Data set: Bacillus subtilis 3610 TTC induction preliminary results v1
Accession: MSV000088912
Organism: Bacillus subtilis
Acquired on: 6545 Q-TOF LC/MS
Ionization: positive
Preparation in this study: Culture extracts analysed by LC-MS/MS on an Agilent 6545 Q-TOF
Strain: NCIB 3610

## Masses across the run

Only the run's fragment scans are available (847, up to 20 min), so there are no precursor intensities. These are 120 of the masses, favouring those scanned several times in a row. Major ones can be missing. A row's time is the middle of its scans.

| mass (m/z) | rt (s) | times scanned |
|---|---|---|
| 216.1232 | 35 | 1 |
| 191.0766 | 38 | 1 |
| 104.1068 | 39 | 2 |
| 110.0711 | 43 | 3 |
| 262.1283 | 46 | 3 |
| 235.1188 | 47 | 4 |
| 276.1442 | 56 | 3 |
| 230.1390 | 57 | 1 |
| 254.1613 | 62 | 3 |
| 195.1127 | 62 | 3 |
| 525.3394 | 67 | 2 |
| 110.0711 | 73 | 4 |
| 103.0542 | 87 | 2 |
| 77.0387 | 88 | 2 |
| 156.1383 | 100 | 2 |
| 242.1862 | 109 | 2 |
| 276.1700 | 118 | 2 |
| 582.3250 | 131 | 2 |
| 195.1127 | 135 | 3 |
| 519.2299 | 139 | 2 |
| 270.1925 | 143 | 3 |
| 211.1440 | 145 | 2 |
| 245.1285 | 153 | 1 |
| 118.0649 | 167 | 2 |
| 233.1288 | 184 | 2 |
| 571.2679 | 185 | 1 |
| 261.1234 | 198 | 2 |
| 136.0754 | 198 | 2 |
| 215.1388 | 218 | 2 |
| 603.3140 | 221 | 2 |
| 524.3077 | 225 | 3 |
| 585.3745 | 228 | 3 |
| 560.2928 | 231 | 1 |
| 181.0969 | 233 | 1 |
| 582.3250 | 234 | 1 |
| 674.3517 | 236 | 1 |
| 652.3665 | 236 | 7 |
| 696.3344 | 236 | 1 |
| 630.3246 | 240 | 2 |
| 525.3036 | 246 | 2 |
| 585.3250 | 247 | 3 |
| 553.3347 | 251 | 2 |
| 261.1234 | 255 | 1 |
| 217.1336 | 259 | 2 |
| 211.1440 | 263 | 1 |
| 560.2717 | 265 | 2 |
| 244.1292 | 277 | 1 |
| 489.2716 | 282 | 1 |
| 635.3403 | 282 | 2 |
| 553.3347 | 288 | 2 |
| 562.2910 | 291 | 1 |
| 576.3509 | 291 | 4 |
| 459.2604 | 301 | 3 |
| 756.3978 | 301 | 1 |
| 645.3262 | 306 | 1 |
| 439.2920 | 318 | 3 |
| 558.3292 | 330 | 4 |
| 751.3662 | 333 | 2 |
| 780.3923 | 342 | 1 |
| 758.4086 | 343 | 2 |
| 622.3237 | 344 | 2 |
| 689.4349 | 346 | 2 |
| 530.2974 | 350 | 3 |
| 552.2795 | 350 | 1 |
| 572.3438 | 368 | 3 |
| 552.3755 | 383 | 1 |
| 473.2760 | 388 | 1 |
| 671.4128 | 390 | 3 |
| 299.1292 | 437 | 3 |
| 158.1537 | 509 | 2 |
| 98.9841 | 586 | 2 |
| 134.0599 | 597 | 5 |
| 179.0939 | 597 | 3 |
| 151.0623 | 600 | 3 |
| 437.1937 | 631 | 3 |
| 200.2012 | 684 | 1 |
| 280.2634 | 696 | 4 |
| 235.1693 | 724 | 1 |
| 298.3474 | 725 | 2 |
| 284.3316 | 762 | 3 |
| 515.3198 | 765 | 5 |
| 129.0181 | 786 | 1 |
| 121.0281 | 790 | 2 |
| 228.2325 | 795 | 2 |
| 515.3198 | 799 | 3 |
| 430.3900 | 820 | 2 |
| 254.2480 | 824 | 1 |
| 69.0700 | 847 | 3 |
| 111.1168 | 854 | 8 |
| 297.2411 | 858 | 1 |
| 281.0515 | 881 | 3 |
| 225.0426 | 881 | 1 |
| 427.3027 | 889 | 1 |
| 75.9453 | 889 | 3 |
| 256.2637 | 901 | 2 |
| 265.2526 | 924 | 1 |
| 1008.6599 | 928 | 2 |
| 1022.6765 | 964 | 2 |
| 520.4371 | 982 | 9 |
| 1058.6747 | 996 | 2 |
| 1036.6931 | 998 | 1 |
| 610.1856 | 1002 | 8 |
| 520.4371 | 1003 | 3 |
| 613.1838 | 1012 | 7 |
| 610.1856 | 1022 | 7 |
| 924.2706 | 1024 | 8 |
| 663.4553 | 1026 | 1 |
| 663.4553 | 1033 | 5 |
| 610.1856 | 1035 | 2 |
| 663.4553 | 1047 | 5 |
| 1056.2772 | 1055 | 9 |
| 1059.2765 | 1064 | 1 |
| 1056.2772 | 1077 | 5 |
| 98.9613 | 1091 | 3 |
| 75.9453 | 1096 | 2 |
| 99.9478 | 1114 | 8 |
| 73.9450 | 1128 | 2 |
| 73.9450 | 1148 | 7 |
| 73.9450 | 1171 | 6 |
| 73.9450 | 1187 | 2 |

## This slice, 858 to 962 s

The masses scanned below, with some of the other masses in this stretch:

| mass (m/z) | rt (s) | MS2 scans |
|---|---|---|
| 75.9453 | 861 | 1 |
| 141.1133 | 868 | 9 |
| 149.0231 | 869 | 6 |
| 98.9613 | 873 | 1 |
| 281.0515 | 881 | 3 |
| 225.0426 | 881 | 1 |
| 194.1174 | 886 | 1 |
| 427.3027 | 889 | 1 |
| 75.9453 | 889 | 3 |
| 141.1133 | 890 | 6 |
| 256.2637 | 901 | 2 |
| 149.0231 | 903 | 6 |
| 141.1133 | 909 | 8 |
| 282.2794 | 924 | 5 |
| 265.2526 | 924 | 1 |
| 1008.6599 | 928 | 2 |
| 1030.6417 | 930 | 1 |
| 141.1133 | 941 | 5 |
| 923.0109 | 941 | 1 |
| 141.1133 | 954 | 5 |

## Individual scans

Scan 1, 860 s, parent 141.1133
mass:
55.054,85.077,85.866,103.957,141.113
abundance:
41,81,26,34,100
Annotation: C6H13N4+; most likely C6H12N4 as [M+H]+. No structure assigned.
Peaks: 55.054 C4H7+ (loss of C2H6N4); 85.077 C4H9N2+ (loss of C2H4N2); 141.113 C6H13N4+ precursor
Structure candidates for C6H12N4 [M+H]+, most likely first: Methenamine, C1N2CN3CN1CN(C2)C3, p=0.32; not listed, p=0.68

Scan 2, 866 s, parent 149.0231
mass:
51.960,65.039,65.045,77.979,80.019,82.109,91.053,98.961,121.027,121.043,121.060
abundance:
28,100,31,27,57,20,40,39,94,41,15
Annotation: The ion is C8H5O3+. Much of the strong signal is not assigned to this ion.

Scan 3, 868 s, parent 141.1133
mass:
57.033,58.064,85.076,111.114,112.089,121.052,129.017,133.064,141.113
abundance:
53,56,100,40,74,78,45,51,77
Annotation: The ion is C6H13N4+. A better scan would help confirm this. Much of the strong signal is not assigned to this ion.

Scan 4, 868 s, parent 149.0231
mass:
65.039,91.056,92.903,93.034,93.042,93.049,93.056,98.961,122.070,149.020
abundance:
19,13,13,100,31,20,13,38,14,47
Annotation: The ion is C8H5O3+.

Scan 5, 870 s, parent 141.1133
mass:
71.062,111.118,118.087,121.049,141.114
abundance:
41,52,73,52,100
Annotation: Ion formula probably C6H13N4+. Much of the strong signal is not assigned to this ion.

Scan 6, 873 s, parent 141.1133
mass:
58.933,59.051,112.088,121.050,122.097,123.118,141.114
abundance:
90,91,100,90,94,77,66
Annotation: Ion formula probably C6H13N4+. Much of the strong signal is not assigned to this ion.

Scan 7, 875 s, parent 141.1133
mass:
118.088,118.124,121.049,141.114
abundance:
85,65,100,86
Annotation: C6H13N4+; most likely C6H12N4 as [M+H]+. No structure assigned. Much of the strong signal is not assigned to this ion.

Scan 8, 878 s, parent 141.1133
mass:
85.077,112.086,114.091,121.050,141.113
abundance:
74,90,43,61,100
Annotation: [M+H]+ of C6H12N4; a weak lead is Methenamine, C1N2CN3CN1CN(C2)C3 or something close to it.
Peaks: 85.077 C4H9N2+ (loss of C2H4N2); 112.086 C5H10N3+ (loss of CH3N); 141.113 C6H13N4+ precursor

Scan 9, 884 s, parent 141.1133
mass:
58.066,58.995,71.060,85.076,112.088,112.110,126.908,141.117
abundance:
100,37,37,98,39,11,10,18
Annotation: [M+H]+ of C6H12N4; a weak lead is Methenamine, C1N2CN3CN1CN(C2)C3 or something close to it.
Peaks: 58.066 C3H8N+ (loss of C3H5N3); 71.060 C3H7N2+ (loss of C3H6N2); 85.076 C4H9N2+ (loss of C2H4N2); 112.088 C5H10N3+ (loss of CH3N)
Structure candidates for C6H12N4 [M+H]+, most likely first: Methenamine, C1N2CN3CN1CN(C2)C3, p=0.30; 2-cyano-1,1,3,3-tetramethylguanidine, CN(C)C(=NC#N)N(C)C, p=0.07; not listed, p=0.63

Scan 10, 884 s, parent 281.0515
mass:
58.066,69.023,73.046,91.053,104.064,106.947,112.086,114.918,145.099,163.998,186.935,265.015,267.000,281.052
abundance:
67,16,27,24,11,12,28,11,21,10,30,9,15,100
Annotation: Unassigned.

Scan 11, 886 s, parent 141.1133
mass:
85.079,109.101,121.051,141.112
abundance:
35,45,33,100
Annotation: C6H13N4+; most likely C6H12N4 as [M+H]+. No structure assigned. Much of the strong signal is not assigned to this ion.

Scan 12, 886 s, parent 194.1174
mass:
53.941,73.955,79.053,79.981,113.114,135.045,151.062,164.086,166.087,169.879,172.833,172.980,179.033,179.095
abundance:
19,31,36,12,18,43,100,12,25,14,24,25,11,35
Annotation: [M+H]+ of C11H15NO2; best candidate, uncertain: Ethyl 4-(dimethylamino)benzoate, CCOC(=O)c1ccc(N(C)C)cc1.
Peaks: 79.053 C6H7+ (loss of C5H9NO2); 135.045 C8H7O2+ (loss of C3H9N); 151.062 C8H9NO2+•; 166.087 C9H12NO2+ (loss of C2H4); 179.095 C10H13NO2+•
Structure candidates for C11H15NO2 [M+H]+, most likely first: Ethyl 4-(dimethylamino)benzoate, CCOC(=O)c1ccc(N(C)C)cc1, p=0.57; not listed, p=0.43

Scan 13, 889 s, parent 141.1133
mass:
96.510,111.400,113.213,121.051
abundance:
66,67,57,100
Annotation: The ion is C6H13N4+. A better scan would help confirm this. Much of the strong signal is not assigned to this ion.

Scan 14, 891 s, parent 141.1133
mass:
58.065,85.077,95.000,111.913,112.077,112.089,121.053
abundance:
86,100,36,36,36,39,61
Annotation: C6H13N4+; most likely C6H12N4 as [M+H]+. No structure assigned.

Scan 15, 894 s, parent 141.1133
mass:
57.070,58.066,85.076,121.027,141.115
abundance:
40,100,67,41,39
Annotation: The ion is C6H13N4+. A better scan would help confirm this.

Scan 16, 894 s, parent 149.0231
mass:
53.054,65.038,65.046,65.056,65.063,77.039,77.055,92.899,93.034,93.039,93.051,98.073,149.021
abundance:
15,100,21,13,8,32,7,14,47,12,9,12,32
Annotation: The ion is C8H5O3+.
Peaks: 65.038 C5H5+ (loss of C3O3); 77.039 C6H5+ (loss of C2O3); 93.034 C6H5O+ (loss of C2O2)

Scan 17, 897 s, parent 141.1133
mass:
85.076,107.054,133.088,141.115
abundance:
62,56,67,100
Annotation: C6H13N4+; most likely C6H12N4 as [M+H]+. No structure assigned.

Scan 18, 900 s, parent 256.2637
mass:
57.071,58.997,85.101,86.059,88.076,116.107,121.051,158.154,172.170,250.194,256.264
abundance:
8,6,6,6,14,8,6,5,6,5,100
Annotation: C16H34NO+; most likely C16H33NO as [M+H]+. No structure assigned. Class: Fatty Acyls.
Peaks: 57.071 C4H9+ (loss of C12H25NO); 85.101 C6H13+ (loss of C10H21NO); 86.059 C4H8NO+ (loss of C12H26); 88.076 C4H10NO+ (loss of C12H24); 116.107 C6H14NO+ (loss of C10H20); 158.154 C9H20NO+ (loss of C7H14); 172.170 C10H22NO+ (loss of C6H12); 256.264 C16H34NO+ precursor

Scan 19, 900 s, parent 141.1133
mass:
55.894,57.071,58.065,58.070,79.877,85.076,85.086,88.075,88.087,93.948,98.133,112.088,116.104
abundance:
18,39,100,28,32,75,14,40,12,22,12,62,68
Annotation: [M+H]+ of C6H12N4; a weak lead is Methenamine, C1N2CN3CN1CN(C2)C3 or something close to it.

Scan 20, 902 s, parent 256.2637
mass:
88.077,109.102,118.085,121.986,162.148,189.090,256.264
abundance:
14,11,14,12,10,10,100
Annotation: The ion is C16H34NO+. A better scan would help confirm this.

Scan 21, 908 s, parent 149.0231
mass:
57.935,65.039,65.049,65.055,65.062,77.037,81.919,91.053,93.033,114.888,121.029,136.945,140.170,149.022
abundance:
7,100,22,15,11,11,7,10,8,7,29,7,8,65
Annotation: The ion is C8H5O3+.
Peaks: 65.039 C5H5+ (loss of C3O3); 93.033 C6H5O+ (loss of C2O2); 149.022 C8H5O3+ precursor

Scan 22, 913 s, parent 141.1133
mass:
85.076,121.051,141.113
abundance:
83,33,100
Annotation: C6H13N4+; most likely C6H12N4 as [M+H]+. No structure assigned. A better scan would help confirm this.
Peaks: 85.076 C4H9N2+ (loss of C2H4N2); 141.113 C6H13N4+ precursor
Structure candidates for C6H12N4 [M+H]+, most likely first: Methenamine, C1N2CN3CN1CN(C2)C3, p=0.29; 1,3,5,7-tetrazatricyclo[5.1.1.13,5]decane, C1N2CN1CN1CN(C1)C2, p=0.19; not listed, p=0.52

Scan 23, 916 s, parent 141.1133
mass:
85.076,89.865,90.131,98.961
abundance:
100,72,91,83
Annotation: C6H13N4+; most likely C6H12N4 as [M+H]+. No structure assigned. Much of the strong signal is not assigned to this ion.

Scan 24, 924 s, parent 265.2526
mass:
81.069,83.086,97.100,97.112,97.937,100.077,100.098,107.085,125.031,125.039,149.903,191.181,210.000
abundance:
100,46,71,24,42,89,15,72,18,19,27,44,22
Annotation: C18H33O+; most likely C18H32O as [M+H]+. No structure assigned.

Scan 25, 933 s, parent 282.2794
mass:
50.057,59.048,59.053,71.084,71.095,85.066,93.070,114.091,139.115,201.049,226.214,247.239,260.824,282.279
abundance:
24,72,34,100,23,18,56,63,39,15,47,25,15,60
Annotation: The ion is C18H36NO+. A better scan would help confirm this.

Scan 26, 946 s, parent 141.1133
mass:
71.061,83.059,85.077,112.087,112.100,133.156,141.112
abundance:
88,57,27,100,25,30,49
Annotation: The ion is C6H13N4+.
Peaks: 71.061 C3H7N2+ (loss of C3H6N2); 112.087 C5H10N3+ (loss of CH3N); 141.112 C6H13N4+ precursor

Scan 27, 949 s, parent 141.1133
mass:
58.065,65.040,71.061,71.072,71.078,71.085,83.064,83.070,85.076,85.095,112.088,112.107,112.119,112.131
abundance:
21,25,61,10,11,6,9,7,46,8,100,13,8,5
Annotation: The ion is C6H13N4+. A better scan would help confirm this.

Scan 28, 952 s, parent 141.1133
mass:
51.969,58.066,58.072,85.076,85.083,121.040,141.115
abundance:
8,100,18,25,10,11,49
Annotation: [M+H]+ of C6H12N4; best candidate, uncertain: Methenamine, C1N2CN3CN1CN(C2)C3.
Peaks: 58.066 C3H8N+ (loss of C3H5N3); 85.076 C4H9N2+ (loss of C2H4N2); 141.115 C6H13N4+ precursor
Structure candidates, most likely first: Methenamine, C1N2CN3CN1CN(C2)C3 as [M+H]+, p=0.50; 7-methyl-3,5,7-triaza-1-azoniabicyclo[3.3.1]non-1-ene, CN1CN2CNC=[N+](C1)C2 as [M+H]+, p=0.04; not listed, p=0.46

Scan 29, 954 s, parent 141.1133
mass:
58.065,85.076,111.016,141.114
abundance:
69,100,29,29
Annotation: C6H13N4+; most likely C6H12N4 as [M+H]+. No structure assigned.
Peaks: 58.065 C3H8N+ (loss of C3H5N3); 85.076 C4H9N2+ (loss of C2H4N2); 141.114 C6H13N4+ precursor
Structure candidates for C6H12N4 [M+H]+, most likely first: Methenamine, C1N2CN3CN1CN(C2)C3, p=0.32; not listed, p=0.68

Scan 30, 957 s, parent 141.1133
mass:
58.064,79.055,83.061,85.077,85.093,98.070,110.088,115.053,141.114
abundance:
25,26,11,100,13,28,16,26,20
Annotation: C6H13N4+; most likely C6H12N4 as [M+H]+. No structure assigned. A better scan would help confirm this.
Peaks: 58.064 C3H8N+ (loss of C3H5N3); 83.061 C4H7N2+ (loss of C2H6N2); 85.077 C4H9N2+ (loss of C2H4N2); 141.114 C6H13N4+ precursor
Structure candidates for C6H12N4 [M+H]+, most likely first: Methenamine, C1N2CN3CN1CN(C2)C3, p=0.29; not listed, p=0.71

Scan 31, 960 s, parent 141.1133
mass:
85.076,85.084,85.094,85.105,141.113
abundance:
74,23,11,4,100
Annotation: C6H13N4+; most likely C6H12N4 as [M+H]+. No structure assigned.
Peaks: 85.076 C4H9N2+ (loss of C2H4N2); 141.113 C6H13N4+ precursor
Structure candidates for C6H12N4 [M+H]+, most likely first: Methenamine, C1N2CN3CN1CN(C2)C3, p=0.49; not listed, p=0.51

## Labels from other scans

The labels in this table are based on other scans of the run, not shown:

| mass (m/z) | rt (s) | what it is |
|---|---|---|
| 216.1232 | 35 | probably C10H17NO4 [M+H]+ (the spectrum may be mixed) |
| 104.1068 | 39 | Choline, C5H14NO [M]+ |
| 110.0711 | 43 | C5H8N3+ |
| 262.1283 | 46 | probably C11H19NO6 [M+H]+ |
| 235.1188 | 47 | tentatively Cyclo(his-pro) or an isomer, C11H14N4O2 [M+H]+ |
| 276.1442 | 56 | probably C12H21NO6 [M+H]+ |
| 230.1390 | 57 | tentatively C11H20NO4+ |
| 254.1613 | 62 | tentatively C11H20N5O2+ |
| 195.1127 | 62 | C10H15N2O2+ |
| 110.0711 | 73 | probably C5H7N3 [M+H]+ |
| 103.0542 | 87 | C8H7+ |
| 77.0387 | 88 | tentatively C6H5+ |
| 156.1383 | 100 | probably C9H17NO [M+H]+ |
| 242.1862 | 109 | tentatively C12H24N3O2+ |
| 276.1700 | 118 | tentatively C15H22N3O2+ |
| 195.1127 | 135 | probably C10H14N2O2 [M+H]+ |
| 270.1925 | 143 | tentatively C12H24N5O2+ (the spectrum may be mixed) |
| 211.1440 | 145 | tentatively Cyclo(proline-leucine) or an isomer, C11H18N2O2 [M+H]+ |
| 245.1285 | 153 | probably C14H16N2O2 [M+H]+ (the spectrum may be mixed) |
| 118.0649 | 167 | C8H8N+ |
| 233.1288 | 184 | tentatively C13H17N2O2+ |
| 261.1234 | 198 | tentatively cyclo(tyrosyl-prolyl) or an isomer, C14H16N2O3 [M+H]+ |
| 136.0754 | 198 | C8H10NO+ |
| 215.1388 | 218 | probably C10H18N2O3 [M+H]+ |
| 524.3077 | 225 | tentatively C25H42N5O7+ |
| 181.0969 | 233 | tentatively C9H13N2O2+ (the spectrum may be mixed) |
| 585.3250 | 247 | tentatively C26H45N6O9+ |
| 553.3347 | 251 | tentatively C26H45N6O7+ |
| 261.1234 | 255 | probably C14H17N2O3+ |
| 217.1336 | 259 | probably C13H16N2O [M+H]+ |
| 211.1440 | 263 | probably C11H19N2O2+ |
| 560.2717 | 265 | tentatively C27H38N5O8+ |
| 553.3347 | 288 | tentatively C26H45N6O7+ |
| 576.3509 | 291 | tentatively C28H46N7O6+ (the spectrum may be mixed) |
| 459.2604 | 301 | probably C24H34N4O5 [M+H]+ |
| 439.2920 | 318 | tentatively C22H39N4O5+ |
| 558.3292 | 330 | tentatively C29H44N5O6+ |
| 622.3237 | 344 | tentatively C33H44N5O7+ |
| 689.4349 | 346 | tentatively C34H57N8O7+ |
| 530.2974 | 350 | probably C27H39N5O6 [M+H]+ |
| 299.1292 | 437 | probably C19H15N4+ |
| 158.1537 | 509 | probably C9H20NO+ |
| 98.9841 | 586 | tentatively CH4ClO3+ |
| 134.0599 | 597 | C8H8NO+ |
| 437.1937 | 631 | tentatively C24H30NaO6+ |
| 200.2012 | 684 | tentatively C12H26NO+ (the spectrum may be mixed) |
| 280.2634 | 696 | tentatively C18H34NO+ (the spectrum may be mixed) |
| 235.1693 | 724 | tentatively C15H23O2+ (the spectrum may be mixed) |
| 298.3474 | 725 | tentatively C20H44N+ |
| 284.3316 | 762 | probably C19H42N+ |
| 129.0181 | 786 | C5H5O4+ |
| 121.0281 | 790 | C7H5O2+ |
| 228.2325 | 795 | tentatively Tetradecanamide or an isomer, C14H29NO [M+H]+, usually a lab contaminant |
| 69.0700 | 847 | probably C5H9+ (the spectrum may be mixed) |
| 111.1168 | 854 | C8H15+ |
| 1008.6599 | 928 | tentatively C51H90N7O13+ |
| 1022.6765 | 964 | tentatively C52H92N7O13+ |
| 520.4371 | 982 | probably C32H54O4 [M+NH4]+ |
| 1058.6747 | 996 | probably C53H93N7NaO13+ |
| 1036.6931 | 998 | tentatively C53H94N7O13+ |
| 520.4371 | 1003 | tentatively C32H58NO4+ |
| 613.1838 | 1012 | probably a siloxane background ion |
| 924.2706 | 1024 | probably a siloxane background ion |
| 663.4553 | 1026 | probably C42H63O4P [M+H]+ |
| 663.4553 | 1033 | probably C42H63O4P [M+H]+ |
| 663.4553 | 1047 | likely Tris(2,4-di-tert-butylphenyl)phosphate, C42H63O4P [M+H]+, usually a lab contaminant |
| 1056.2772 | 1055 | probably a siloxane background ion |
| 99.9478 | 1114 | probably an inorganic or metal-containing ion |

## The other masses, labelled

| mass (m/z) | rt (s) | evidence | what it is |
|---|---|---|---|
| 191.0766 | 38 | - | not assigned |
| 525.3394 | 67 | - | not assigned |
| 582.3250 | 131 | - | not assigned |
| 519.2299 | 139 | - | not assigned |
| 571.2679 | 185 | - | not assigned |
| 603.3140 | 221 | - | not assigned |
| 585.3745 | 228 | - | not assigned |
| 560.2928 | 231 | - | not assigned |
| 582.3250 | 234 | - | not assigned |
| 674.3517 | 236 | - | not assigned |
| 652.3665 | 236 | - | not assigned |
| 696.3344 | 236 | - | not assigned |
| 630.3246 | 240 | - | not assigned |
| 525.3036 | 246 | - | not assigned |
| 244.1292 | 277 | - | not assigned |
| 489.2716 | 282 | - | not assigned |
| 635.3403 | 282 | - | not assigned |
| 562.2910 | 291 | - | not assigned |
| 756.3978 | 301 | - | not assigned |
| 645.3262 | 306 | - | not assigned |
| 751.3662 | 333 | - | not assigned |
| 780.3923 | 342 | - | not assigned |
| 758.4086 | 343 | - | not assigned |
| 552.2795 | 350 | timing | probably [M+Na]+ of the molecule that gives 530.2974 (C27H39N5O6) |
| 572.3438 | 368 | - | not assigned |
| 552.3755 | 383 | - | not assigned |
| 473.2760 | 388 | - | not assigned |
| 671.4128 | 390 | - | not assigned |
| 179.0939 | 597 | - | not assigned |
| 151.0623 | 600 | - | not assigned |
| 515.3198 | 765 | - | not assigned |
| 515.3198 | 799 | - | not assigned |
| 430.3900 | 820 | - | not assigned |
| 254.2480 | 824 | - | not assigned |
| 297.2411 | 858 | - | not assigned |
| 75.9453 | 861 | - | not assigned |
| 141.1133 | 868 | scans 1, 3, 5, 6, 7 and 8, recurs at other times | tentatively Methenamine or an isomer, C6H12N4 [M+H]+, usually a lab contaminant (perhaps background, or a peak's tail) |
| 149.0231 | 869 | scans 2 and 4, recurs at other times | probably C8H5O3+ (the spectrum may be mixed) (perhaps background, or a peak's tail) |
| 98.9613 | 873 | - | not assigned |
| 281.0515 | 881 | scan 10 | not assigned |
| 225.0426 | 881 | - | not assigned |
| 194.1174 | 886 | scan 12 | tentatively Ethyl 4-(dimethylamino)benzoate, C11H15NO2 [M+H]+ |
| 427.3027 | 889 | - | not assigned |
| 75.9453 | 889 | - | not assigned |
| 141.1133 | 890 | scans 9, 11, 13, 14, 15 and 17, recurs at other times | tentatively Methenamine or an isomer, C6H12N4 [M+H]+, usually a lab contaminant (perhaps background, or a peak's tail) |
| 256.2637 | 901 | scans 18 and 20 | probably C16H33NO [M+H]+ |
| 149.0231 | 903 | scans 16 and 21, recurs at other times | C8H5O3+ (perhaps background, or a peak's tail) |
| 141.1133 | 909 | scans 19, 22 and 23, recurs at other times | tentatively Methenamine or an isomer, C6H12N4 [M+H]+, usually a lab contaminant (perhaps background, or a peak's tail) |
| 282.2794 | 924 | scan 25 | probably C18H36NO+ |
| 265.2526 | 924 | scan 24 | probably C18H32O [M+H]+ |
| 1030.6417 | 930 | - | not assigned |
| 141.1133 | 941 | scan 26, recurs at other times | C6H13N4+ (perhaps background, or a peak's tail) |
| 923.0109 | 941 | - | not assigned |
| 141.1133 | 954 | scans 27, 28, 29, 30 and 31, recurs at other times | tentatively Methenamine, C6H12N4 [M+H]+, usually a lab contaminant (perhaps background, or a peak's tail) |
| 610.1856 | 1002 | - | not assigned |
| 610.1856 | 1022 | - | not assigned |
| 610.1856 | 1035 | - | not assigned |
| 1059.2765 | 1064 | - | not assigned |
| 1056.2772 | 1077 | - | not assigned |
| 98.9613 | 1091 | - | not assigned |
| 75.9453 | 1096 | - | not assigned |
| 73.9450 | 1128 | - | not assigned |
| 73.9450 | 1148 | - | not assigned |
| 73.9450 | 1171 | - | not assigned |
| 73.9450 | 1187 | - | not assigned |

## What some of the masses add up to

- At 350 s, 2 masses probably come from one molecule, C27H39N5O6: 530.2974 [M+H]+ and 552.2795 [M+Na]+.